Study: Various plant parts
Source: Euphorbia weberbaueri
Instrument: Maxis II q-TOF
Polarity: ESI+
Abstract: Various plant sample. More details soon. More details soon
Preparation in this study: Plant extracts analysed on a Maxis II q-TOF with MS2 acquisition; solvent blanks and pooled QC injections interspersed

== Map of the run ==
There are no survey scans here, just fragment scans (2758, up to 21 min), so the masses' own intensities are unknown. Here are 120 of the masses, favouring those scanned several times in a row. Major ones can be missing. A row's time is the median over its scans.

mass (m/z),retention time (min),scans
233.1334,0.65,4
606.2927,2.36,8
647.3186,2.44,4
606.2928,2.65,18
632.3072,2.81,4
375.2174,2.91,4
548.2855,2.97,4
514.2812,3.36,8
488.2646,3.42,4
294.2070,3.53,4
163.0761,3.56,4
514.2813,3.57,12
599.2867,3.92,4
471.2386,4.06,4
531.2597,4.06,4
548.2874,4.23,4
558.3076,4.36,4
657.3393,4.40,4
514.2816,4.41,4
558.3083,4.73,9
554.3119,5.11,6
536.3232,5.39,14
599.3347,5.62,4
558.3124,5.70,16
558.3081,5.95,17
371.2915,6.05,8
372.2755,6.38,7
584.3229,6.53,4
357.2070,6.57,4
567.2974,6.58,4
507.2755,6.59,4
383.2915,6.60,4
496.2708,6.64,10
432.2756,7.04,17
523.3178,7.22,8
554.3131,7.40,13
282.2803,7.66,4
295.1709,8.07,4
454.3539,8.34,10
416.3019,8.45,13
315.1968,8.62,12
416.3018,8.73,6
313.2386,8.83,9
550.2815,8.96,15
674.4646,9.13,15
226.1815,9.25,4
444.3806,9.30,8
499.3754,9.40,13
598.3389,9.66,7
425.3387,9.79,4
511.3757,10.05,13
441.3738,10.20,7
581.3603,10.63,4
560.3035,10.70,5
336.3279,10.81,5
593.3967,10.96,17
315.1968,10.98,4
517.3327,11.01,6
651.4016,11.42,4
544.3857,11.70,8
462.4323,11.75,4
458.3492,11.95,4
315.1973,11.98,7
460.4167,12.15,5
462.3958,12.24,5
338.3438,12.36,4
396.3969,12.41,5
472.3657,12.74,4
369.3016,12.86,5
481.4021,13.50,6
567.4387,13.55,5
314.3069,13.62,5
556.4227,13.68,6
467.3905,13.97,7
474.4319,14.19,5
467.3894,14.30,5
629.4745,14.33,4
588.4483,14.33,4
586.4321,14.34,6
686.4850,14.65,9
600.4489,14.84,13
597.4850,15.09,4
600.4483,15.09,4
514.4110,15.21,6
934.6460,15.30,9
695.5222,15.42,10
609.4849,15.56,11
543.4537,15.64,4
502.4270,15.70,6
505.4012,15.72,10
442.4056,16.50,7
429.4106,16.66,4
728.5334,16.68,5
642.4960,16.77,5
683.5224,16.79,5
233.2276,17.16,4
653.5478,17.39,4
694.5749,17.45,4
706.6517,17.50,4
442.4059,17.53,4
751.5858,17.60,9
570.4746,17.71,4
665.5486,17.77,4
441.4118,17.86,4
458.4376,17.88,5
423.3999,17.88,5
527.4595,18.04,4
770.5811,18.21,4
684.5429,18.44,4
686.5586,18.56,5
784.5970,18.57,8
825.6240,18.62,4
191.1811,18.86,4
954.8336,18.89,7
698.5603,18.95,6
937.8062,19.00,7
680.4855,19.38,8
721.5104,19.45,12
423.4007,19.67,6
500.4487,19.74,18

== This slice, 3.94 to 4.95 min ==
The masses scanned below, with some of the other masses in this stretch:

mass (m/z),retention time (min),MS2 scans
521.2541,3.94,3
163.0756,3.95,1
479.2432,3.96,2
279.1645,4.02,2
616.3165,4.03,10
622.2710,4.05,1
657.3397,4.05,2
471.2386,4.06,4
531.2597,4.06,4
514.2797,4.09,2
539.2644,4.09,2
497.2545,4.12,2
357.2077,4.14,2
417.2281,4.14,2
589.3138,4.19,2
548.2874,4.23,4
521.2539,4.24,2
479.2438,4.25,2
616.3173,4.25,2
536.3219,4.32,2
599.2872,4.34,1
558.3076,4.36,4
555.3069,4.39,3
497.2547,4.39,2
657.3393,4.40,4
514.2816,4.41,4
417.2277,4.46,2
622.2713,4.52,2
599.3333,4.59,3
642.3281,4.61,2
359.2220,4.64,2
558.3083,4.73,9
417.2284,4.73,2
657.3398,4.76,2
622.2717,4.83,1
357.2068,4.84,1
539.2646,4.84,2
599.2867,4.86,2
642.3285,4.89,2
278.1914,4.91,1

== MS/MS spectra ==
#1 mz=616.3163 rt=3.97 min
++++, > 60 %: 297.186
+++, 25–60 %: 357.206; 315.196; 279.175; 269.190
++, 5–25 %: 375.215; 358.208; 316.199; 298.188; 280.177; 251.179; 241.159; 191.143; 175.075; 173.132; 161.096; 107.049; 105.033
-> Likely formula C33H42O10 ([M+NH4]+, ion C33H46NO10+).
Peak assignments:
- 105.033 C7H5O+
- 107.049 C7H7O+
- 161.096 C11H13O+
- 173.132 C13H17+
- 175.075 C11H11O2+
- 191.143 C13H19O+
- 241.159 C17H21O+
- 251.179 C19H23+
- 269.190 C19H25O+
- 279.175 C20H23O+
- 297.186 C20H25O2+
- 315.196 C20H27O3+
- 357.206 C22H29O4+
- 375.215 C22H31O5+

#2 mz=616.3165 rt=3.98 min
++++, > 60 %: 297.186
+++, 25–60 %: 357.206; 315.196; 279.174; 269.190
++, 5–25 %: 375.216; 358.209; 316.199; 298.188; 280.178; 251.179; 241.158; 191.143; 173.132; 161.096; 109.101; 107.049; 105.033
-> Likely formula C33H42O10 ([M+NH4]+, ion C33H46NO10+).
Peak assignments:
- 105.033 C7H5O+
- 107.049 C7H7O+
- 109.101 C8H13+
- 161.096 C11H13O+
- 173.132 C13H17+
- 191.143 C13H19O+
- 241.158 C17H21O+
- 251.179 C19H23+
- 269.190 C19H25O+
- 279.174 C20H23O+
- 297.186 C20H25O2+
- 315.196 C20H27O3+
- 357.206 C22H29O4+
- 375.216 C22H31O5+

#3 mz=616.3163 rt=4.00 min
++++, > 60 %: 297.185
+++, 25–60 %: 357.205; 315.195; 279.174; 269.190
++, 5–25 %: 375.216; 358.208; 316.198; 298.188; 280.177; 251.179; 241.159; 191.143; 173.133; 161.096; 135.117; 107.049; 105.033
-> Likely formula C33H42O10 ([M+NH4]+, ion C33H46NO10+).
Peak assignments:
- 105.033 C7H5O+
- 107.049 C7H7O+
- 135.117 C10H15+
- 161.096 C11H13O+
- 173.133 C13H17+
- 191.143 C13H19O+
- 241.159 C17H21O+
- 251.179 C19H23+
- 269.190 C19H25O+
- 279.174 C20H23O+
- 297.185 C20H25O2+
- 315.195 C20H27O3+
- 357.205 C22H29O4+
- 375.216 C22H31O5+

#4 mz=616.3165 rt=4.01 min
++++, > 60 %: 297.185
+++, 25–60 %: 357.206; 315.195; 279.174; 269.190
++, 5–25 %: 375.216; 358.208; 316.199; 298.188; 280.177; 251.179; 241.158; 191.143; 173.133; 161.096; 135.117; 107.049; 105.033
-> Likely formula C33H42O10 ([M+NH4]+, ion C33H46NO10+).
Peak assignments:
- 105.033 C7H5O+
- 107.049 C7H7O+
- 135.117 C10H15+
- 161.096 C11H13O+
- 173.133 C13H17+
- 191.143 C13H19O+
- 241.158 C17H21O+
- 251.179 C19H23+
- 269.190 C19H25O+
- 279.174 C20H23O+
- 297.185 C20H25O2+
- 315.195 C20H27O3+
- 357.206 C22H29O4+
- 375.216 C22H31O5+

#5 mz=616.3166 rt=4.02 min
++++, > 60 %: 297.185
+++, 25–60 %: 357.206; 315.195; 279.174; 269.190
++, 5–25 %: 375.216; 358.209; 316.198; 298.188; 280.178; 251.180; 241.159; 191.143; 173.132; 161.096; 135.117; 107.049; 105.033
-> Likely formula C33H42O10 ([M+NH4]+, ion C33H46NO10+).
Peak assignments:
- 105.033 C7H5O+
- 107.049 C7H7O+
- 135.117 C10H15+
- 161.096 C11H13O+
- 173.132 C13H17+
- 191.143 C13H19O+
- 241.159 C17H21O+
- 251.180 C19H23+
- 269.190 C19H25O+
- 279.174 C20H23O+
- 297.185 C20H25O2+
- 315.195 C20H27O3+
- 357.206 C22H29O4+
- 375.216 C22H31O5+

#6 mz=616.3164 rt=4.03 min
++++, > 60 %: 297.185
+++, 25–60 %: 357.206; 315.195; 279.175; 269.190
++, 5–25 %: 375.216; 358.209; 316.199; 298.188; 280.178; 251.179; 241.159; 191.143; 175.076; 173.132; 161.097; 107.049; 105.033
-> Likely formula C33H42O10 ([M+NH4]+, ion C33H46NO10+).
Peak assignments:
- 105.033 C7H5O+
- 107.049 C7H7O+
- 161.097 C11H13O+
- 173.132 C13H17+
- 175.076 C11H11O2+
- 191.143 C13H19O+
- 241.159 C17H21O+
- 251.179 C19H23+
- 269.190 C19H25O+
- 279.175 C20H23O+
- 297.185 C20H25O2+
- 315.195 C20H27O3+
- 357.206 C22H29O4+
- 375.216 C22H31O5+

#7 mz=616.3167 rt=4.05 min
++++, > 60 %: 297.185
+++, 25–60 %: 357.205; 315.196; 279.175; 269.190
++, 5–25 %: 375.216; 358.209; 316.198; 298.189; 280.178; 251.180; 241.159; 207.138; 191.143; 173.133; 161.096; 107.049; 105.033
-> Likely formula C33H42O10 ([M+NH4]+, ion C33H46NO10+).
Peak assignments:
- 105.033 C7H5O+
- 107.049 C7H7O+
- 161.096 C11H13O+
- 173.133 C13H17+
- 191.143 C13H19O+
- 207.138 C13H19O2+
- 241.159 C17H21O+
- 251.180 C19H23+
- 269.190 C19H25O+
- 279.175 C20H23O+
- 297.185 C20H25O2+
- 315.196 C20H27O3+
- 357.205 C22H29O4+
- 375.216 C22H31O5+

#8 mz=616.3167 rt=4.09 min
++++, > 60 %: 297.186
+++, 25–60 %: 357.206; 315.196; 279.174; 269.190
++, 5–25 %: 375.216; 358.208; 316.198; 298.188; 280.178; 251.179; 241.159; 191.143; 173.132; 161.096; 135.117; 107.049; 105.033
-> Likely formula C33H42O10 ([M+NH4]+, ion C33H46NO10+).
Peak assignments:
- 105.033 C7H5O+
- 107.049 C7H7O+
- 135.117 C10H15+
- 161.096 C11H13O+
- 173.132 C13H17+
- 191.143 C13H19O+
- 241.159 C17H21O+
- 251.179 C19H23+
- 269.190 C19H25O+
- 279.174 C20H23O+
- 297.186 C20H25O2+
- 315.196 C20H27O3+
- 357.206 C22H29O4+
- 375.216 C22H31O5+

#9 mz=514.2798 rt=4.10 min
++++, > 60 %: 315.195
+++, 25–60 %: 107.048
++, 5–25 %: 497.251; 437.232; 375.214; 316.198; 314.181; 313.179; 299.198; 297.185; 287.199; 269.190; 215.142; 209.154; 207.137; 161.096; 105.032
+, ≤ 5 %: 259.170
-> Likely formula C29H36O7 ([M+NH4]+, ion C29H40NO7+).
Peak assignments:
- 105.032 C7H5O+
- 107.048 C7H7O+
- 161.096 C11H13O+
- 207.137 C13H19O2+
- 209.154 C13H21O2+
- 215.142 C15H19O+
- 259.170 C17H23O2+
- 269.190 C19H25O+
- 287.199 C19H27O2+
- 297.185 C20H25O2+
- 299.198 C20H27O2+
- 313.179 C20H25O3+
- 315.195 C20H27O3+ (loss of C9H13NO4)
- 375.214 C22H31O5+ (loss of C7H9NO2)
- 437.232 C27H33O5+ (loss of C2H7NO2)
- 497.251 C29H37O7+ (loss of NH3)

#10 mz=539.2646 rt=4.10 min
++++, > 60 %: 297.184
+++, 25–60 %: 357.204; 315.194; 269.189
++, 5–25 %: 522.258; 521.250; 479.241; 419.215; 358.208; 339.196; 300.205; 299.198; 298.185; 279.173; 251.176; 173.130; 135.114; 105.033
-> Composition C31H39O8+; not identified further. Likely class: Prenol lipids.
Peak assignments:
- 105.033 C7H5O+
- 251.176 C19H23+
- 269.189 C19H25O+
- 279.173 C20H23O+
- 297.184 C20H25O2+
- 299.198 C20H27O2+
- 315.194 C20H27O3+
- 339.196 C22H27O3+
- 357.204 C22H29O4+ (loss of C9H10O4)
- 479.241 C29H35O6+ (loss of C2H4O2)
- 521.250 C31H37O7+ (loss of H2O)

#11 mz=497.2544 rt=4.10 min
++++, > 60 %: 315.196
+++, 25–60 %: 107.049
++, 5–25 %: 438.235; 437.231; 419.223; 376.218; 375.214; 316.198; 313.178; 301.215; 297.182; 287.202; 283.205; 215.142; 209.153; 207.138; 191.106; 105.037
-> Elutes with scan 9, and the two masses fit one molecule, C29H36O7, as [M+NH4]+ there and [M+H]+ here. So this ion is probably C29H37O7+.
Peak assignments:
- 107.049 C7H7O+
- 191.106 C12H15O2+
- 207.138 C13H19O2+
- 209.153 C13H21O2+
- 215.142 C15H19O+
- 283.205 C20H27O+
- 287.202 C19H27O2+
- 297.182 C20H25O2+
- 301.215 C20H29O2+ (loss of C9H8O5)
- 313.178 C20H25O3+ (loss of C9H12O4)
- 315.196 C20H27O3+ (loss of C9H10O4)
- 375.214 C22H31O5+ (loss of C7H6O2)
- 419.223 C27H31O4+ (loss of C2H6O3)
- 437.231 C27H33O5+ (loss of C2H4O2)

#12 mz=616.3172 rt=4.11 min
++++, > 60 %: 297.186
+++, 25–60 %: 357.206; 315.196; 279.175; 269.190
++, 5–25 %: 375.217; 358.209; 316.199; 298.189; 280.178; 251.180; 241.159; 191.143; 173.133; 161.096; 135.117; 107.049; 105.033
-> Likely formula C33H42O10 ([M+NH4]+, ion C33H46NO10+).
Peak assignments:
- 105.033 C7H5O+
- 107.049 C7H7O+
- 135.117 C10H15+
- 161.096 C11H13O+
- 173.133 C13H17+
- 191.143 C13H19O+
- 241.159 C17H21O+
- 251.180 C19H23+
- 269.190 C19H25O+
- 279.175 C20H23O+
- 297.186 C20H25O2+
- 315.196 C20H27O3+
- 357.206 C22H29O4+
- 375.217 C22H31O5+

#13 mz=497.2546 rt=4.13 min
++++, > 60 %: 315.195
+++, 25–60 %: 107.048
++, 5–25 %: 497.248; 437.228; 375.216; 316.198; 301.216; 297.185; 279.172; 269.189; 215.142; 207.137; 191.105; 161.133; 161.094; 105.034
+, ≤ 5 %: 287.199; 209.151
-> Appears at about the same time as scan 9, and the two masses fit one molecule, C29H36O7, as [M+NH4]+ there and [M+H]+ here. The ion is then C29H37O7+.
Peak assignments:
- 105.034 C7H5O+
- 107.048 C7H7O+
- 161.094 C11H13O+
- 161.133 C12H17+
- 191.105 C12H15O2+
- 207.137 C13H19O2+
- 209.151 C13H21O2+
- 215.142 C15H19O+
- 269.189 C19H25O+
- 279.172 C20H23O+
- 287.199 C19H27O2+
- 297.185 C20H25O2+
- 301.216 C20H29O2+ (loss of C9H8O5)
- 315.195 C20H27O3+ (loss of C9H10O4)
- 375.216 C22H31O5+ (loss of C7H6O2)
- 437.228 C27H33O5+ (loss of C2H4O2)
- 497.248 C29H37O7+ (precursor)

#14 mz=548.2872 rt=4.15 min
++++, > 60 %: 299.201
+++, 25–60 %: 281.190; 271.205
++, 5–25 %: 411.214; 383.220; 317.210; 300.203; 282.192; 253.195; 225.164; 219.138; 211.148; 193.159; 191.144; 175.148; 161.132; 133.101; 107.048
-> Likely formula C29H38O9 ([M+NH4]+, ion C29H42NO9+). Likely class: Prenol lipids.
Peak assignments:
- 107.048 C7H7O+
- 133.101 C10H13+
- 161.132 C12H17+
- 175.148 C13H19+
- 191.144 C13H19O+
- 193.159 C13H21O+
- 211.148 C16H19+
- 219.138 C14H19O2+
- 225.164 C17H21+
- 253.195 C19H25+
- 271.205 C19H27O+
- 281.190 C20H25O+
- 299.201 C20H27O2+
- 317.210 C20H29O3+
- 383.220 C24H31O4+ (loss of C5H11NO5)
- 411.214 C25H31O5+ (loss of C4H11NO4)

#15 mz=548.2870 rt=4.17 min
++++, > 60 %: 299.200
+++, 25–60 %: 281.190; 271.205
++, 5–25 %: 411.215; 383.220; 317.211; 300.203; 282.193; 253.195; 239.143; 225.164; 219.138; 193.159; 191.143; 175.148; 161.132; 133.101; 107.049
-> Likely formula C29H38O9 ([M+NH4]+, ion C29H42NO9+). Likely class: Prenol lipids.
Peak assignments:
- 107.049 C7H7O+
- 133.101 C10H13+
- 161.132 C12H17+
- 175.148 C13H19+
- 191.143 C13H19O+
- 193.159 C13H21O+
- 219.138 C14H19O2+
- 225.164 C17H21+
- 239.143 C17H19O+
- 253.195 C19H25+
- 271.205 C19H27O+
- 281.190 C20H25O+
- 299.200 C20H27O2+
- 317.211 C20H29O3+
- 383.220 C24H31O4+ (loss of C5H11NO5)
- 411.215 C25H31O5+ (loss of C4H11NO4)

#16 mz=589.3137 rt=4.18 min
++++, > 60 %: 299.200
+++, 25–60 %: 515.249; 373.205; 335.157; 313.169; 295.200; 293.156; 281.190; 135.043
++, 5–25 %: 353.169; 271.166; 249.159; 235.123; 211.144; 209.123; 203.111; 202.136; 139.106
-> Composition C31H45N2O9+; not identified further. This ion alone may not settle the call.
Peak assignments:
- 135.043 C8H7O2+
- 211.144 C11H19N2O2+
- 235.123 C16H15N2+
- 249.159 C14H21N2O2+
- 281.190 C20H25O+
- 295.200 C16H27N2O3+
- 299.200 C20H27O2+
- 313.169 C22H21N2+
- 335.157 C17H23N2O5+
- 353.169 C17H25N2O6+

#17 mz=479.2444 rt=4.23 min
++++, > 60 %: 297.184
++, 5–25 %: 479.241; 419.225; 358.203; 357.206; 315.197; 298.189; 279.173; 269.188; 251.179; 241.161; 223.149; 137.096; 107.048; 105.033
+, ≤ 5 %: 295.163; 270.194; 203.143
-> Composition C29H35O6+; not identified further. Likely class: Prenol lipids.
Peak assignments:
- 105.033 C7H5O+
- 107.048 C7H7O+
- 137.096 C9H13O+
- 203.143 C14H19O+
- 223.149 C17H19+
- 241.161 C17H21O+
- 251.179 C19H23+
- 269.188 C19H25O+
- 279.173 C20H23O+
- 297.184 C20H25O2+ (loss of C9H10O4)
- 315.197 C20H27O3+ (loss of C9H8O3)
- 357.206 C22H29O4+ (loss of C7H6O2)
- 419.225 C27H31O4+ (loss of C2H4O2)
- 479.241 C29H35O6+ (precursor)

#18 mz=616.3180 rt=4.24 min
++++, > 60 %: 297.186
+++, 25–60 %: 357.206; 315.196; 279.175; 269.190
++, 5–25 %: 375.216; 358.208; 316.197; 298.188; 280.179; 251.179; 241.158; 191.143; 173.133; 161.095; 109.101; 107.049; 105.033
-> Likely formula C33H42O10 ([M+NH4]+, ion C33H46NO10+).
Peak assignments:
- 105.033 C7H5O+
- 107.049 C7H7O+
- 109.101 C8H13+
- 161.095 C11H13O+
- 173.133 C13H17+
- 191.143 C13H19O+
- 241.158 C17H21O+
- 251.179 C19H23+
- 269.190 C19H25O+
- 279.175 C20H23O+
- 297.186 C20H25O2+
- 315.196 C20H27O3+
- 357.206 C22H29O4+
- 375.216 C22H31O5+

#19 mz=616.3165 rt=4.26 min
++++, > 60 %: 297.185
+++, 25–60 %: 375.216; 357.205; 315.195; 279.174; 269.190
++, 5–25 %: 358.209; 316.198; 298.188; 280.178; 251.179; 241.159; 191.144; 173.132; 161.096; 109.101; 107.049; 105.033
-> Likely formula C33H42O10 ([M+NH4]+, ion C33H46NO10+).
Peak assignments:
- 105.033 C7H5O+
- 107.049 C7H7O+
- 109.101 C8H13+
- 161.096 C11H13O+
- 173.132 C13H17+
- 191.144 C13H19O+
- 241.159 C17H21O+
- 251.179 C19H23+
- 269.190 C19H25O+
- 279.174 C20H23O+
- 297.185 C20H25O2+
- 315.195 C20H27O3+
- 357.205 C22H29O4+
- 375.216 C22H31O5+

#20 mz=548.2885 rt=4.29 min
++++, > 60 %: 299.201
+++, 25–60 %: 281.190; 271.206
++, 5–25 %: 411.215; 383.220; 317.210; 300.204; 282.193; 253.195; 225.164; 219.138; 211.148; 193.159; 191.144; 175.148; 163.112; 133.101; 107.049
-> Likely formula C29H38O9 ([M+NH4]+, ion C29H42NO9+). Likely class: Prenol lipids.
Peak assignments:
- 107.049 C7H7O+
- 133.101 C10H13+
- 163.112 C11H15O+
- 175.148 C13H19+
- 191.144 C13H19O+
- 193.159 C13H21O+
- 211.148 C16H19+
- 219.138 C14H19O2+
- 225.164 C17H21+
- 253.195 C19H25+
- 271.206 C19H27O+
- 281.190 C20H25O+
- 299.201 C20H27O2+
- 317.210 C20H29O3+
- 383.220 C24H31O4+ (loss of C5H11NO5)
- 411.215 C25H31O5+ (loss of C4H11NO4)

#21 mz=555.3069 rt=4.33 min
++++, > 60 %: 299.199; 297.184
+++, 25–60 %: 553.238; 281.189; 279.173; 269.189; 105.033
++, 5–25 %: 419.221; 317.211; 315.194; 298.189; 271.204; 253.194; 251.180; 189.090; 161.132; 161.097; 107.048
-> Composition C31H43N2O7+; not identified further. This ion alone may not settle the call.
Peak assignments:
- 105.033 C7H5O+
- 107.048 C7H7O+
- 161.097 C11H13O+
- 161.132 C12H17+
- 189.090 C12H13O2+
- 251.180 C19H23+
- 253.194 C19H25+
- 269.189 C19H25O+
- 271.204 C19H27O+
- 281.189 C20H25O+
- 297.184 C20H25O2+
- 317.211 C20H29O3+

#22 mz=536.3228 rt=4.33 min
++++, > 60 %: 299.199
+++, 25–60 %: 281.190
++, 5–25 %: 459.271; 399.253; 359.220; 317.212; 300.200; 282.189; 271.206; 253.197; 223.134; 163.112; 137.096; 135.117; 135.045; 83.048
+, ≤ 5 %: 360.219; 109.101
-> Likely formula C29H42O8 ([M+NH4]+, ion C29H46NO8+).
Peak assignments:
- 83.048 C5H7O+
- 109.101 C8H13+
- 135.045 C8H7O2+
- 135.117 C10H15+
- 137.096 C9H13O+
- 163.112 C11H15O+
- 223.134 C13H19O3+
- 253.197 C19H25+
- 271.206 C19H27O+
- 281.190 C20H25O+
- 282.189 C12H28NO6+
- 299.199 C20H27O2+
- 317.212 C20H29O3+
- 359.220 C22H31O4+ (loss of C7H15NO4)
- 360.219 C21H30NO4+ (loss of C8H16O4)
- 399.253 C25H35O4+ (loss of C4H11NO4)
- 459.271 C27H39O6+ (loss of C2H7NO2)

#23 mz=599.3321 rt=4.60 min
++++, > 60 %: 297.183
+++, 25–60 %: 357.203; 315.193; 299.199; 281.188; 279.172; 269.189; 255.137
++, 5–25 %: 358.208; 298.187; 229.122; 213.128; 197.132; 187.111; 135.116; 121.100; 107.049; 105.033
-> Tentative composition C33H47N2O8+. This ion alone may not settle the call.
Peak assignments:
- 105.033 C7H5O+
- 107.049 C7H7O+
- 121.100 C9H13+
- 135.116 C10H15+
- 187.111 C13H15O+
- 197.132 C15H17+
- 213.128 C15H17O+
- 229.122 C15H17O2+
- 255.137 C17H19O2+
- 269.189 C19H25O+

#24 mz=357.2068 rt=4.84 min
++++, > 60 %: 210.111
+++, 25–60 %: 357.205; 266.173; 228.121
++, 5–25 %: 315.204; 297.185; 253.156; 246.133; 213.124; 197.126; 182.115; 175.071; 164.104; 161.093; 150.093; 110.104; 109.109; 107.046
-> Tentative composition C22H29O4+. This scan alone may not settle the call. Much of the strong signal is not assigned to this ion.

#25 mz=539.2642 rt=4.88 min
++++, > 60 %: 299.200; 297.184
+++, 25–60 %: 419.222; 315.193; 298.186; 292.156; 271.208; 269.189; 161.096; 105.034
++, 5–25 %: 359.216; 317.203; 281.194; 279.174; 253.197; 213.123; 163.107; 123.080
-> Tentative composition C31H39O8+.
Peak assignments:
- 105.034 C7H5O+
- 123.080 C8H11O+
- 161.096 C11H13O+
- 253.197 C19H25+
- 269.189 C19H25O+
- 271.208 C19H27O+
- 279.174 C20H23O+
- 281.194 C13H29O6+
- 297.184 C20H25O2+
- 299.200 C20H27O2+
- 315.193 C20H27O3+
- 419.222 C27H31O4+ (loss of C4H8O4)
Structure candidates, most likely first:
- CC(=O)OC1C2C(OC(=O)c3ccccc3)C(C)CC2(OC(C)=O)C(=O)C(C)=CC2C(CCC13CO3)C2(C)C as [M+H]+ 0.17
- CC(=O)OC1CC(=O)C(C)(C)C=CC(C)C(=O)C2(OC(C)=O)CC(C)C(OC(=O)c3ccccc3)C2C=C1C as [M+H]+ 0.09
- CC(=O)OC1CC(O)C(C)=CC2C(OC(=O)c3ccccc3)C(C)CC2(OC(C)=O)C(=O)C(C)=CC(O)C1(C)C as [M+H-H2O]+ 0.03
- none of these 0.71

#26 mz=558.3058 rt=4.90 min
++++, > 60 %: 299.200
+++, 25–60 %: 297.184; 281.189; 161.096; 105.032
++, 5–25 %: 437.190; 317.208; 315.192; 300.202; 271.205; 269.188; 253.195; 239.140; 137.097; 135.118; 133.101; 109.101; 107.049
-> Likely formula C31H40O8 ([M+NH4]+, ion C31H44NO8+).
Peak assignments:
- 105.032 C7H5O+
- 107.049 C7H7O+
- 109.101 C8H13+
- 133.101 C10H13+
- 135.118 C10H15+
- 137.097 C9H13O+
- 161.096 C11H13O+
- 253.195 C19H25+
- 269.188 C19H25O+
- 271.205 C19H27O+
- 281.189 C20H25O+
- 297.184 C20H25O2+
- 299.200 C20H27O2+
- 315.192 C20H27O3+
- 317.208 C20H29O3+

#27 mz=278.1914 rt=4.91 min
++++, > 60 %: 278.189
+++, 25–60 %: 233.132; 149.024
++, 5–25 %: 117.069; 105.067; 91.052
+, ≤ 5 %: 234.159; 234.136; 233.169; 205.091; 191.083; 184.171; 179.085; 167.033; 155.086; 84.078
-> Composition C20H24N+; not identified further.

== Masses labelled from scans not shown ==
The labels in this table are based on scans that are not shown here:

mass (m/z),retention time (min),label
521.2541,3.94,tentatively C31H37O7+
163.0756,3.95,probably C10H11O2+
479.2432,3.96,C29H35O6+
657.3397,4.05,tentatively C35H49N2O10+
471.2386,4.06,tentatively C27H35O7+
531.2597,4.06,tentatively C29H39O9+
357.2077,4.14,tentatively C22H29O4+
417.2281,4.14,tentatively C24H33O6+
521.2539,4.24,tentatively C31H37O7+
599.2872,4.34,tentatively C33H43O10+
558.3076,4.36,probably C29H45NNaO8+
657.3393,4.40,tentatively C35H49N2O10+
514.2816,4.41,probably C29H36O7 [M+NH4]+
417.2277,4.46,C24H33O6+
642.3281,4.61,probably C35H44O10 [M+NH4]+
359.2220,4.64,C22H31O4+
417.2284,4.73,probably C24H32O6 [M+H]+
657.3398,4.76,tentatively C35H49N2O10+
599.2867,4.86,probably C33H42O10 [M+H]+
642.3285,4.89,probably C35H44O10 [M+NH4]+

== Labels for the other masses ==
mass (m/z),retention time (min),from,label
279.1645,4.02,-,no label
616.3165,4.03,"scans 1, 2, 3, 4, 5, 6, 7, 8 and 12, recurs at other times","probably C33H42O10 [M+NH4]+ (perhaps background, or a peak's tail)"
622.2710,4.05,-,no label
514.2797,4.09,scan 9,probably C29H36O7 [M+NH4]+
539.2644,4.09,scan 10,C31H39O8+
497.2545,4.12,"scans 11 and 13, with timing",probably [M+H]+ of the molecule that gives 514.2797 (C29H36O7)
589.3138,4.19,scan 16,probably C31H45N2O9+
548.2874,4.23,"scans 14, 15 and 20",probably C29H38O9 [M+NH4]+
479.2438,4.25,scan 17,C29H35O6+
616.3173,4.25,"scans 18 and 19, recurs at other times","probably C33H42O10 [M+NH4]+ (perhaps background, or a peak's tail)"
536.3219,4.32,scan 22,probably C29H42O8 [M+NH4]+
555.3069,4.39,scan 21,probably C31H43N2O7+
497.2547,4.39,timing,probably [M+H]+ of the molecule that gives 514.2816 (C29H36O7)
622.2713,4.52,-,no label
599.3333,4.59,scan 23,tentatively C33H47N2O8+
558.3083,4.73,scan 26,probably C31H40O8 [M+NH4]+
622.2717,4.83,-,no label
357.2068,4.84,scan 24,tentatively C22H29O4+ (the spectrum may be mixed)
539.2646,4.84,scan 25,tentatively C31H39O8+
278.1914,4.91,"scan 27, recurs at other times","probably C20H24N+ (perhaps background, or a peak's tail)"

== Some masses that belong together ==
- At 4.09 min, 2 masses probably come from one molecule, C29H36O7: 514.2797 [M+NH4]+ and 497.2545 [M+H]+.
- At 4.41 min, 2 masses probably come from one molecule, C29H36O7: 514.2816 [M+NH4]+ and 497.2547 [M+H]+.